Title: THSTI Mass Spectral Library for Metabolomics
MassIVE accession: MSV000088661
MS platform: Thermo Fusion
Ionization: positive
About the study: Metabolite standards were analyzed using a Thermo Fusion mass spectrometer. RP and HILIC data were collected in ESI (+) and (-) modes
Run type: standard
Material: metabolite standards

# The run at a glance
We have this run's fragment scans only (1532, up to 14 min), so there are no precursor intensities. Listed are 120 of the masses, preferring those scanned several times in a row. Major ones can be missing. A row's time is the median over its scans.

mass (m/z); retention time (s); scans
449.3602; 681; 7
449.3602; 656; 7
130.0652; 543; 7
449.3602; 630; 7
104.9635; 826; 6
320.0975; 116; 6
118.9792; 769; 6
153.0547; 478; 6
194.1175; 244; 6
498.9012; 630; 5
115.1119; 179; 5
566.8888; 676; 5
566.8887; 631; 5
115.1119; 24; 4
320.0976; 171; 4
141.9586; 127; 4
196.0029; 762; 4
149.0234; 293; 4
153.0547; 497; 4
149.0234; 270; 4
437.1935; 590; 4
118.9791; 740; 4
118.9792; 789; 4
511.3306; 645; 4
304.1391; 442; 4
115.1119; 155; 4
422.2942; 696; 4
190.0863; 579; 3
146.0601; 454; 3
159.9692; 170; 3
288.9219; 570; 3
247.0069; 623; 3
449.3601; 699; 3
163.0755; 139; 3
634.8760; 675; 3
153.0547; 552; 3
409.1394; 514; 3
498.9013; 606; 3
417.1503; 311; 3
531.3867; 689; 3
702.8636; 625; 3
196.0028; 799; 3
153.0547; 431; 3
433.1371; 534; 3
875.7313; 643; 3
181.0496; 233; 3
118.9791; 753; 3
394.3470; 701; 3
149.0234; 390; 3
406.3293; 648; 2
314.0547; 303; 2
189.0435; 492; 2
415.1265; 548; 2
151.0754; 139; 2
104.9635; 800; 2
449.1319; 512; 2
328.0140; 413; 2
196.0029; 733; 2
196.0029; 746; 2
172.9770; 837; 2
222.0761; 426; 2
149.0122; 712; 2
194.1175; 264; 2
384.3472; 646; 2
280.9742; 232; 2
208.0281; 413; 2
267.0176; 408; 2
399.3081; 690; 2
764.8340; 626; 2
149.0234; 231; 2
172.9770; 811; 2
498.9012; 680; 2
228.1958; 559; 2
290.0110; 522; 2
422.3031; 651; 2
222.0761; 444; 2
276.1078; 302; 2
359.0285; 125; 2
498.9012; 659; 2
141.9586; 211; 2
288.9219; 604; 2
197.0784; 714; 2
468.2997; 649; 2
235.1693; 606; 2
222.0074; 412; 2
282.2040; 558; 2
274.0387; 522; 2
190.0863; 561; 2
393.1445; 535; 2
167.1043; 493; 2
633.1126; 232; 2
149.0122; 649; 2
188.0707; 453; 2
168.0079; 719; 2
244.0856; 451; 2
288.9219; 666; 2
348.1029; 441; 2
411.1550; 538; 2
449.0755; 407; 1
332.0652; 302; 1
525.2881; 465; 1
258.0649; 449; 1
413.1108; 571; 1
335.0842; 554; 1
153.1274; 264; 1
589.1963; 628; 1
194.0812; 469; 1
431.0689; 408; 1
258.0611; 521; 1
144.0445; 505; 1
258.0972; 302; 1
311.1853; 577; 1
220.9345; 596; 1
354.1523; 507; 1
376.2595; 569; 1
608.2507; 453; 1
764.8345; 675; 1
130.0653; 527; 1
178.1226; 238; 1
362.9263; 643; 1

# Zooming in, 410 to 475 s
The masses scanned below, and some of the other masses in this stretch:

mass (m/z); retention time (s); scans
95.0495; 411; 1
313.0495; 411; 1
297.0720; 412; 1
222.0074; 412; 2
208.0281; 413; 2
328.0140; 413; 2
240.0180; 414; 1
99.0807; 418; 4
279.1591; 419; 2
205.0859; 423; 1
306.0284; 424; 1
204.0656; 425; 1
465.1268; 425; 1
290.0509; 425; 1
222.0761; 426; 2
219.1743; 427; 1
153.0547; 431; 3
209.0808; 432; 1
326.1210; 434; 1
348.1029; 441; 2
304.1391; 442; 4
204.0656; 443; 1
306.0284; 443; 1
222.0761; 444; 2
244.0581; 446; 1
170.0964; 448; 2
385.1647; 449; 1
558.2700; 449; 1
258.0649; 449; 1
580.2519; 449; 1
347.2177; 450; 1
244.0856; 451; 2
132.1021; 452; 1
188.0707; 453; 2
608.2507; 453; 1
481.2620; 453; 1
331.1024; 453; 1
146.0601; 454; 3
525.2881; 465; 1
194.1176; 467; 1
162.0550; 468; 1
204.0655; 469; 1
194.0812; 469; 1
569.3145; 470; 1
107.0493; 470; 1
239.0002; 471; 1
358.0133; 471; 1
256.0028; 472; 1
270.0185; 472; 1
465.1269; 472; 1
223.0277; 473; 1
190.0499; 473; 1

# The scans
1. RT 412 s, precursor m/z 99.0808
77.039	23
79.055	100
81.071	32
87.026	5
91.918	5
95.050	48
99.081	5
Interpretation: Likely formula C6H10O ([M+H]+, ion C6H11O+).

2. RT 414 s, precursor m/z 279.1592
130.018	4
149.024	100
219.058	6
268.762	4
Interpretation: Likely formula C16H22O4 ([M+H]+, ion C16H23O4+). Estimated probability 0.95.
Peak formulas, by exact mass:
  149.024 C8H5O3+

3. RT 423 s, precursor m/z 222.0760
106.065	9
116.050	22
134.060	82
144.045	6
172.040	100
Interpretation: Likely formula C11H11NO4 ([M+H]+, ion C11H12NO4+). Estimated probability 0.97.
Peak formulas, by exact mass:
  106.065 C7H8N+
  116.050 C8H6N+
  134.060 C8H8NO+ (loss of C3H4O3)
  144.045 C9H6NO+ (loss of C2H6O3)
  172.040 C10H6NO2+

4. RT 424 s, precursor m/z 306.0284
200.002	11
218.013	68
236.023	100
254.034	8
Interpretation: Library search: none. Ranked ion formulas (unconfirmed): C10H12NO8S+, score 0.80. If right, neutral C10H11NO8S, [M+H]+. Under C10H12NO8S+: peaks explained: 236.023 C7H10NO6S+, 218.013 C7H8NO5S+, 200.002 C7H6NO4S+.

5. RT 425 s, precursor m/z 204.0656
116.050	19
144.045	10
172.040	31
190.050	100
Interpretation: Likely formula C11H9NO3 ([M+H]+, ion C11H10NO3+). Estimated probability 0.99. Class: Quinolines and derivatives.
Ranked candidates for C11H9NO3 [M+H]+:
  methyl 4-oxo-1H-quinoline-3-carboxylate, COC(=O)c1c[nH]c2ccccc2c1=O (0.17)
  none of these (0.83)
Peak formulas, by exact mass:
  116.050 C8H6N+ (loss of C3H4O3)
  144.045 C9H6NO+ (loss of C2H4O2)
  172.040 C10H6NO2+ (loss of CH4O)
  190.050 C10H8NO3+ (loss of CH2)

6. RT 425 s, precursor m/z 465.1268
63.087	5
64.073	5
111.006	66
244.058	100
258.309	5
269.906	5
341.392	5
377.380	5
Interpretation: Comes out with scan 3, and together they fit one molecule, C11H11NO4, as [M+H]+ there and [2M+Na]+ here. Going by this scan only: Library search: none. Ranked ion formulas (unconfirmed): C22H22N2NaO8+, score 0.38.

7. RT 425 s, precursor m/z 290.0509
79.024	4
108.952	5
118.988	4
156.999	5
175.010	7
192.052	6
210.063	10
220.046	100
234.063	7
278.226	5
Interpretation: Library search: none. Ranked ion formulas (unconfirmed): C10H12NO9+, score 0.46.

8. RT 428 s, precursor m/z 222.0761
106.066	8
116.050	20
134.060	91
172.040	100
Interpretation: Likely formula C11H11NO4 ([M+H]+, ion C11H12NO4+). Estimated probability 0.97.
Peak formulas, by exact mass:
  106.066 C7H8N+
  116.050 C8H6N+
  134.060 C8H8NO+ (loss of C3H4O3)
  172.040 C10H6NO2+

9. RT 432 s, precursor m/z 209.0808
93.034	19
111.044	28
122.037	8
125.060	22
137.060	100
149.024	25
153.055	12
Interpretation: Composition C11H13O4+; not identified further. Estimated probability 0.99.
Peak formulas, by exact mass:
  93.034 C6H5O+
  111.044 C6H7O2+ (loss of C5H6O2)
  125.060 C7H9O2+ (loss of C4H4O2)
  137.060 C8H9O2+ (loss of C3H4O2)
  149.024 C8H5O3+ (loss of C3H8O)
  153.055 C8H9O3+ (loss of C3H4O)

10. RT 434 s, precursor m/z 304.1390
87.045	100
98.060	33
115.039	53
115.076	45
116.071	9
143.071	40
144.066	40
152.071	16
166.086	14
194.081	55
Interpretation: Composition C13H22NO7+; not identified further. Estimated probability 1.00.
Peak formulas, by exact mass:
  87.045 C4H7O2+
  98.060 C5H8NO+
  115.039 C5H7O3+
  115.076 C6H11O2+
  116.071 C5H10NO2+
  143.071 C7H11O3+
  144.066 C6H10NO3+
  152.071 C8H10NO2+
  166.086 C9H12NO2+
  194.081 C10H12NO3+

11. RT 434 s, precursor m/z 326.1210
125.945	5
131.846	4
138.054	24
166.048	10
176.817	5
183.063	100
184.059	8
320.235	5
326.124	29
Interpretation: Likely formula C13H21NO7 ([M+Na]+, ion C13H21NNaO7+). This ion alone may not settle the call. Estimated probability 0.93.
Peak formulas, by exact mass:
  138.054 C5H9NNaO2+
  166.048 C6H9NNaO3+
  183.063 C7H12NaO4+
  184.059 C6H11NNaO4+
  326.124 C13H21NNaO7+ (precursor)

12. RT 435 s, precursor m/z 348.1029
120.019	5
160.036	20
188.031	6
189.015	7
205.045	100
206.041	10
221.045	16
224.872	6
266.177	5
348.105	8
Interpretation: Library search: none. Ranked ion formulas (unconfirmed): C14H23NO5PS+, score 0.16.

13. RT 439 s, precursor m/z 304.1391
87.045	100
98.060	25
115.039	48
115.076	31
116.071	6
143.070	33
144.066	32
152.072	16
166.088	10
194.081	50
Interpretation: Composition C13H22NO7+; not identified further. Estimated probability 1.00. Class: Carboxylic acids and derivatives.
Peak formulas, by exact mass:
  87.045 C4H7O2+
  98.060 C5H8NO+
  115.039 C5H7O3+
  115.076 C6H11O2+
  116.071 C5H10NO2+
  143.070 C7H11O3+
  144.066 C6H10NO3+
  152.072 C8H10NO2+
  166.088 C9H12NO2+
  194.081 C10H12NO3+

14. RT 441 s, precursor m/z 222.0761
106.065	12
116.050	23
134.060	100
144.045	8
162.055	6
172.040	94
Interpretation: Likely formula C11H11NO4 ([M+H]+, ion C11H12NO4+). Estimated probability 0.97.
Peak formulas, by exact mass:
  106.065 C7H8N+
  116.050 C8H6N+
  134.060 C8H8NO+ (loss of C3H4O3)
  144.045 C9H6NO+ (loss of C2H6O3)
  162.055 C9H8NO2+ (loss of C2H4O2)
  172.040 C10H6NO2+

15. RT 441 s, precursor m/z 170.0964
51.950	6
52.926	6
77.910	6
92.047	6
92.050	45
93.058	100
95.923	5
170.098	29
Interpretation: Composition C12H12N+; not identified further. Estimated probability 1.00.
Peak formulas, by exact mass:
  92.050 C6H6N+ (loss of C6H6)
  93.058 C6H7N+•
  170.098 C12H12N+ (precursor)

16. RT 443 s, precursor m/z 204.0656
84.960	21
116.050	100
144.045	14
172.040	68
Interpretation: Appears at about the same time as scan 14, and the two masses fit one molecule, C11H11NO4, as [M+H]+ there and [M+H-H2O]+ here. The ion is then C11H10NO3+.
Peak formulas, by exact mass:
  116.050 C8H6N+ (loss of C3H4O3)
  144.045 C9H6NO+ (loss of C2H4O2)
  172.040 C10H6NO2+ (loss of CH4O)

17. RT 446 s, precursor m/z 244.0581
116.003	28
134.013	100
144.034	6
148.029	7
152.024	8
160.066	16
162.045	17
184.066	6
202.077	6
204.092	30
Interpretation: Elutes with scan 14, and the two masses fit one molecule, C11H11NO4, as [M+H]+ there and [M+Na]+ here. So this ion is probably C11H11NNaO4+.

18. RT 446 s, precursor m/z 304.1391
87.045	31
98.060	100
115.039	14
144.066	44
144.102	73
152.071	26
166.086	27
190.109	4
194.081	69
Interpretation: Composition C13H22NO7+; not identified further. Estimated probability 1.00. Class: Carboxylic acids and derivatives.
Peak formulas, by exact mass:
  87.045 C4H7O2+
  98.060 C5H8NO+
  115.039 C5H7O3+
  144.066 C6H10NO3+
  144.102 C7H14NO2+
  152.071 C8H10NO2+
  166.086 C9H12NO2+
  190.109 C8H16NO4+
  194.081 C10H12NO3+

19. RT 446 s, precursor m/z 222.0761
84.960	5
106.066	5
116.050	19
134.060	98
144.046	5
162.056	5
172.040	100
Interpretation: Likely formula C11H11NO4 ([M+H]+, ion C11H12NO4+). Estimated probability 0.97.
Peak formulas, by exact mass:
  106.066 C7H8N+
  116.050 C8H6N+
  134.060 C8H8NO+ (loss of C3H4O3)
  144.046 C9H6NO+ (loss of C2H6O3)
  162.056 C9H8NO2+ (loss of C2H4O2)
  172.040 C10H6NO2+

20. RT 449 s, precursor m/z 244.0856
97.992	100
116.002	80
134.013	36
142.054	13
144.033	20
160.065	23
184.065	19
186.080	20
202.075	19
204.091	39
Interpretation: Probably not a sample metabolite as such: calcium adduct ion, CaC9H18NO4+. Estimated probability 0.82.

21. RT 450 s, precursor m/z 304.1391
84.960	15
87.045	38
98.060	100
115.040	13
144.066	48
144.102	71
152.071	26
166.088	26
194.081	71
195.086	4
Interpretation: Composition C13H22NO7+; not identified further. Estimated probability 1.00.
Peak formulas, by exact mass:
  87.045 C4H7O2+
  98.060 C5H8NO+
  115.040 C5H7O3+
  144.066 C6H10NO3+
  144.102 C7H14NO2+
  152.071 C8H10NO2+
  166.088 C9H12NO2+
  194.081 C10H12NO3+

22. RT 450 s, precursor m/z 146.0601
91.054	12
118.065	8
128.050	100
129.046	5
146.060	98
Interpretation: Composition C9H8NO+; not identified further. Estimated probability 1.00.
Peak formulas, by exact mass:
  91.054 C7H7+ (loss of C2HNO)
  118.065 C8H8N+ (loss of CO)
  128.050 C9H6N+ (loss of H2O)
  146.060 C9H8NO+ (precursor)

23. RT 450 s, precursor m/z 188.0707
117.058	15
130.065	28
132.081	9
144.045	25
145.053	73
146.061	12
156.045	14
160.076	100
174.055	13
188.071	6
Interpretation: Composition C11H10NO2+; not identified further. Estimated probability 0.99.
Peak formulas, by exact mass:
  117.058 C8H7N+•
  130.065 C9H8N+ (loss of C2H2O2)
  132.081 C9H10N+ (loss of C2O2)
  144.045 C9H6NO+ (loss of C2H4O)
  145.053 C9H7NO+•
  146.061 C9H8NO+ (loss of C2H2O)
  156.045 C10H6NO+ (loss of CH4O)
  160.076 C10H10NO+ (loss of CO)
  174.055 C10H8NO2+ (loss of CH2)
  188.071 C11H10NO2+ (precursor)

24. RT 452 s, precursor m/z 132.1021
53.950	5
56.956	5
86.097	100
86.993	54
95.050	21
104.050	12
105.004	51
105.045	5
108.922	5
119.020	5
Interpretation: Likely formula C6H13NO2 ([M+H]+, ion C6H14NO2+). Much of the strong signal is not assigned to this ion.

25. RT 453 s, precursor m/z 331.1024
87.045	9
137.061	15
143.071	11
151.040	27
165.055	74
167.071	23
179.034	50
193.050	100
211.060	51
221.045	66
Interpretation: Likely formula C14H18O9 ([M+H]+, ion C14H19O9+). Estimated probability 0.95.
Ranked candidates for C14H18O9 [M+H]+:
  COC(=O)CCC1(O)OC(=O)CC1=C(COC(C)=O)C(=O)OC (in silico) (0.07)
  COC(=O)C1C2OC(C1C(=O)OC)C(C(=O)OC)C2C(=O)OC (0.06)
  none of these (0.87)
Peak formulas, by exact mass:
  87.045 C4H7O2+
  137.061 C8H9O2+
  143.071 C7H11O3+
  151.040 C8H7O3+
  165.055 C9H9O3+
  167.071 C9H11O3+
  179.034 C9H7O4+
  193.050 C10H9O4+
  211.060 C10H11O5+
  221.045 C11H9O5+

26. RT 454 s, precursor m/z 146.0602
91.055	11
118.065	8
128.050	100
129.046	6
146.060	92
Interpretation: Composition C9H8NO+; not identified further. Estimated probability 1.00.
Peak formulas, by exact mass:
  91.055 C7H7+ (loss of C2HNO)
  118.065 C8H8N+ (loss of CO)
  128.050 C9H6N+ (loss of H2O)
  146.060 C9H8NO+ (precursor)

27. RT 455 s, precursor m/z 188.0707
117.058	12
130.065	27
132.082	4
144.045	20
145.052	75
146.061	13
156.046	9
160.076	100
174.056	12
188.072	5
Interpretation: Composition C11H10NO2+; not identified further. Estimated probability 0.99.
Peak formulas, by exact mass:
  117.058 C8H7N+•
  130.065 C9H8N+ (loss of C2H2O2)
  132.082 C9H10N+ (loss of C2O2)
  144.045 C9H6NO+ (loss of C2H4O)
  145.052 C9H7NO+•
  146.061 C9H8NO+ (loss of C2H2O)
  156.046 C10H6NO+ (loss of CH4O)
  160.076 C10H10NO+ (loss of CO)
  174.056 C10H8NO2+ (loss of CH2)
  188.072 C11H10NO2+ (precursor)

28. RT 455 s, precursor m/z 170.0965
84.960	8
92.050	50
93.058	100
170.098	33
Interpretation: Composition C12H12N+; not identified further. Estimated probability 1.00.
Peak formulas, by exact mass:
  92.050 C6H6N+ (loss of C6H6)
  93.058 C6H7N+•
  170.098 C12H12N+ (precursor)

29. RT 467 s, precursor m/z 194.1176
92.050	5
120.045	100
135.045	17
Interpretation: Likely formula C11H15NO2 ([M+H]+, ion C11H16NO2+). Estimated probability 0.75.
Ranked candidates for C11H15NO2 [M+H]+:
  Butyl anthranilate, CCCCOC(=O)c1ccccc1N (0.25)
  Isobutyl anthranilate, CC(C)COC(=O)c1ccccc1N (0.05)
  none of these (0.70)
Peak formulas, by exact mass:
  92.050 C6H6N+
  120.045 C7H6NO+ (loss of C4H10O)
  135.045 C8H7O2+ (loss of C3H9N)

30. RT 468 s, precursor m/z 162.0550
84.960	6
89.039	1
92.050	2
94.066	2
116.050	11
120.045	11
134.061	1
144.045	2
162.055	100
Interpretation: Composition C9H8NO2+; not identified further. Estimated probability 1.00.
Ranked candidates:
  Cc1nc2ccccc2c(=O)o1 as [M+H]+ (0.08)
  N-Acetylanthranilic acid, CC(=O)Nc1ccccc1C(=O)O as [M+H-H2O]+ (0.06)
  none of these (0.86)
Peak formulas, by exact mass:
  89.039 C7H5+ (loss of C2H3NO2)
  92.050 C6H6N+ (loss of C3H2O2)
  116.050 C8H6N+ (loss of CH2O2)
  120.045 C7H6NO+ (loss of C2H2O)
  134.061 C8H8NO+ (loss of CO)
  144.045 C9H6NO+ (loss of H2O)
  162.055 C9H8NO2+ (precursor)

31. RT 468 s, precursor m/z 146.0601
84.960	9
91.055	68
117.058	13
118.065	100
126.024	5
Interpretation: Composition C9H8NO+; not identified further. Estimated probability 1.00.
Peak formulas, by exact mass:
  91.055 C7H7+ (loss of C2HNO)
  117.058 C8H7N+•
  118.065 C8H8N+ (loss of CO)

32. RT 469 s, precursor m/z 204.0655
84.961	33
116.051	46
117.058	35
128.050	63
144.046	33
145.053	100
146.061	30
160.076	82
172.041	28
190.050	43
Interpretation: Likely formula C11H9NO3 ([M+H]+, ion C11H10NO3+). Estimated probability 0.97.
Peak formulas, by exact mass:
  116.051 C8H6N+ (loss of C3H4O3)
  117.058 C8H7N+•
  128.050 C9H6N+ (loss of C2H4O3)
  144.046 C9H6NO+ (loss of C2H4O2)
  145.053 C9H7NO+•
  146.061 C9H8NO+ (loss of C2H2O2)
  160.076 C10H10NO+ (loss of CO2)
  172.041 C10H6NO2+ (loss of CH4O)
  190.050 C10H8NO3+ (loss of CH2)

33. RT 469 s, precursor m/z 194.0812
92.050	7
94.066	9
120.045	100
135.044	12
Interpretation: Composition C10H12NO3+; not identified further. This ion alone may not settle the call. Estimated probability 0.95.
Peak formulas, by exact mass:
  92.050 C6H6N+
  94.066 C6H8N+
  120.045 C7H6NO+ (loss of C3H6O2)
  135.044 C8H7O2+ (loss of C2H5NO)

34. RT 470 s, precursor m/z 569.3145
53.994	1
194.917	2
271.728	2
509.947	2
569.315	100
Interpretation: Composition C24H50NaO13+; not identified further. This ion alone may not settle the call.

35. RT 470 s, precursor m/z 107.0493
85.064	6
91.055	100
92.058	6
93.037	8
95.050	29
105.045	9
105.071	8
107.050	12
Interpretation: Composition C7H7O+; not identified further.

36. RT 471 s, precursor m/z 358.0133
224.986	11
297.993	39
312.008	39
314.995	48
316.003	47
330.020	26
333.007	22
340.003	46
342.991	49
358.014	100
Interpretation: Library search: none. Formula: undetermined. Losses from the precursor: H2O to 340.003, C2H2O to 316.003, CH2O2 to 312.008, C2H4O2 to 297.993.

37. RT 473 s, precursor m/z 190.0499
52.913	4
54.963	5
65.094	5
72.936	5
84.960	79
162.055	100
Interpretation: [M+H]+ of C10H7NO3; best candidate, uncertain: Kynurenic acid, O=C(O)c1cc(=O)c2ccccc2[nH]1. Estimated probability 0.61.
Ranked candidates for C10H7NO3 [M+H]+:
  Kynurenic acid, O=C(O)c1cc(=O)c2ccccc2[nH]1 (0.61)
  (8-hydroxyquinolin-2-yl) formate, O=COc1ccc2cccc(O)c2n1 (0.06)
  4-acetyl-1,3-benzoxazole-2-carbaldehyde, CC(=O)c1cccc2oc(C=O)nc12 (0.03)
  none of these (0.30)
Peak formulas, by exact mass:
  162.055 C9H8NO2+ (loss of CO)

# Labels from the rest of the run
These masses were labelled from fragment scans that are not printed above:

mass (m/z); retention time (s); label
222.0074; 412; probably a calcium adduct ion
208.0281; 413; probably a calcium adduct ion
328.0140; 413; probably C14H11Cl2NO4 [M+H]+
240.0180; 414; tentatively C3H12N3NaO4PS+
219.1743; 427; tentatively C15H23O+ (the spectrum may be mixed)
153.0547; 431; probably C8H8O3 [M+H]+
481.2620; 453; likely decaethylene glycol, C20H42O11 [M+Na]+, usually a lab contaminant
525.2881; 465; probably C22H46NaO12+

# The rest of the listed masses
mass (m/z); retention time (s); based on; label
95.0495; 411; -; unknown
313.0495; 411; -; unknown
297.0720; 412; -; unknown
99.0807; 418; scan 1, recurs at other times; probably C6H10O [M+H]+ (perhaps background, or a peak's tail)
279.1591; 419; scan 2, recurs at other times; probably C16H22O4 [M+H]+ (perhaps background, or a peak's tail)
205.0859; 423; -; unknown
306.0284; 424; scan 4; unknown
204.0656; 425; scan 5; probably C11H9NO3 [M+H]+
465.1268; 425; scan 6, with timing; probably [2M+Na]+ of the molecule that gives 222.0761 (C11H11NO4)
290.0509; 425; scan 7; unknown
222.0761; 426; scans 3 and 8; probably C11H11NO4 [M+H]+
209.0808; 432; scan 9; C11H13O4+
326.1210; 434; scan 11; probably C13H21NO7 [M+Na]+
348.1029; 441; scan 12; unknown
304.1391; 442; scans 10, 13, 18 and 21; C13H22NO7+
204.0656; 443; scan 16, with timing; probably [M+H-H2O]+ of the molecule that gives 222.0761 (C11H11NO4)
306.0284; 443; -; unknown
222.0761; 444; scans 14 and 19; probably C11H11NO4 [M+H]+
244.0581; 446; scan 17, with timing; probably [M+Na]+ of the molecule that gives 222.0761 (C11H11NO4)
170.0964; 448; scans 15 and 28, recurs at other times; C12H12N+ (perhaps background, or a peak's tail)
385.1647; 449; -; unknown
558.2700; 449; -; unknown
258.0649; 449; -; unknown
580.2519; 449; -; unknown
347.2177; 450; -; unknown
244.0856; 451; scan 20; probably a calcium adduct ion
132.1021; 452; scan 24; probably C6H13NO2 [M+H]+ (the spectrum may be mixed)
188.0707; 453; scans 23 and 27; C11H10NO2+
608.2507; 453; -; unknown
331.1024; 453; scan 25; probably C14H18O9 [M+H]+
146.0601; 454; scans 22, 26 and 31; C9H8NO+
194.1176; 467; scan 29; probably C11H15NO2 [M+H]+
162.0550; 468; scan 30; C9H8NO2+
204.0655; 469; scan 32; probably C11H9NO3 [M+H]+
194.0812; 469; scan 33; probably C10H12NO3+
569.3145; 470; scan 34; probably C24H50NaO13+
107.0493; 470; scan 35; probably C7H7O+
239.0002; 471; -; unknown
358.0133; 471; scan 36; unknown
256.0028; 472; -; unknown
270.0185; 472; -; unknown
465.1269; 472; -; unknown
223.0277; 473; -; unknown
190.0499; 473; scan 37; tentatively Kynurenic acid, C10H7NO3 [M+H]+

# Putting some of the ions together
- At 426 s, 2 masses probably come from one molecule, C11H11NO4: 222.0761 [M+H]+ and 465.1268 [2M+Na]+.
- At 444 s, 3 masses probably come from one molecule, C11H11NO4: 222.0761 [M+H]+, 244.0581 [M+Na]+ and 204.0656 [M+H-H2O]+.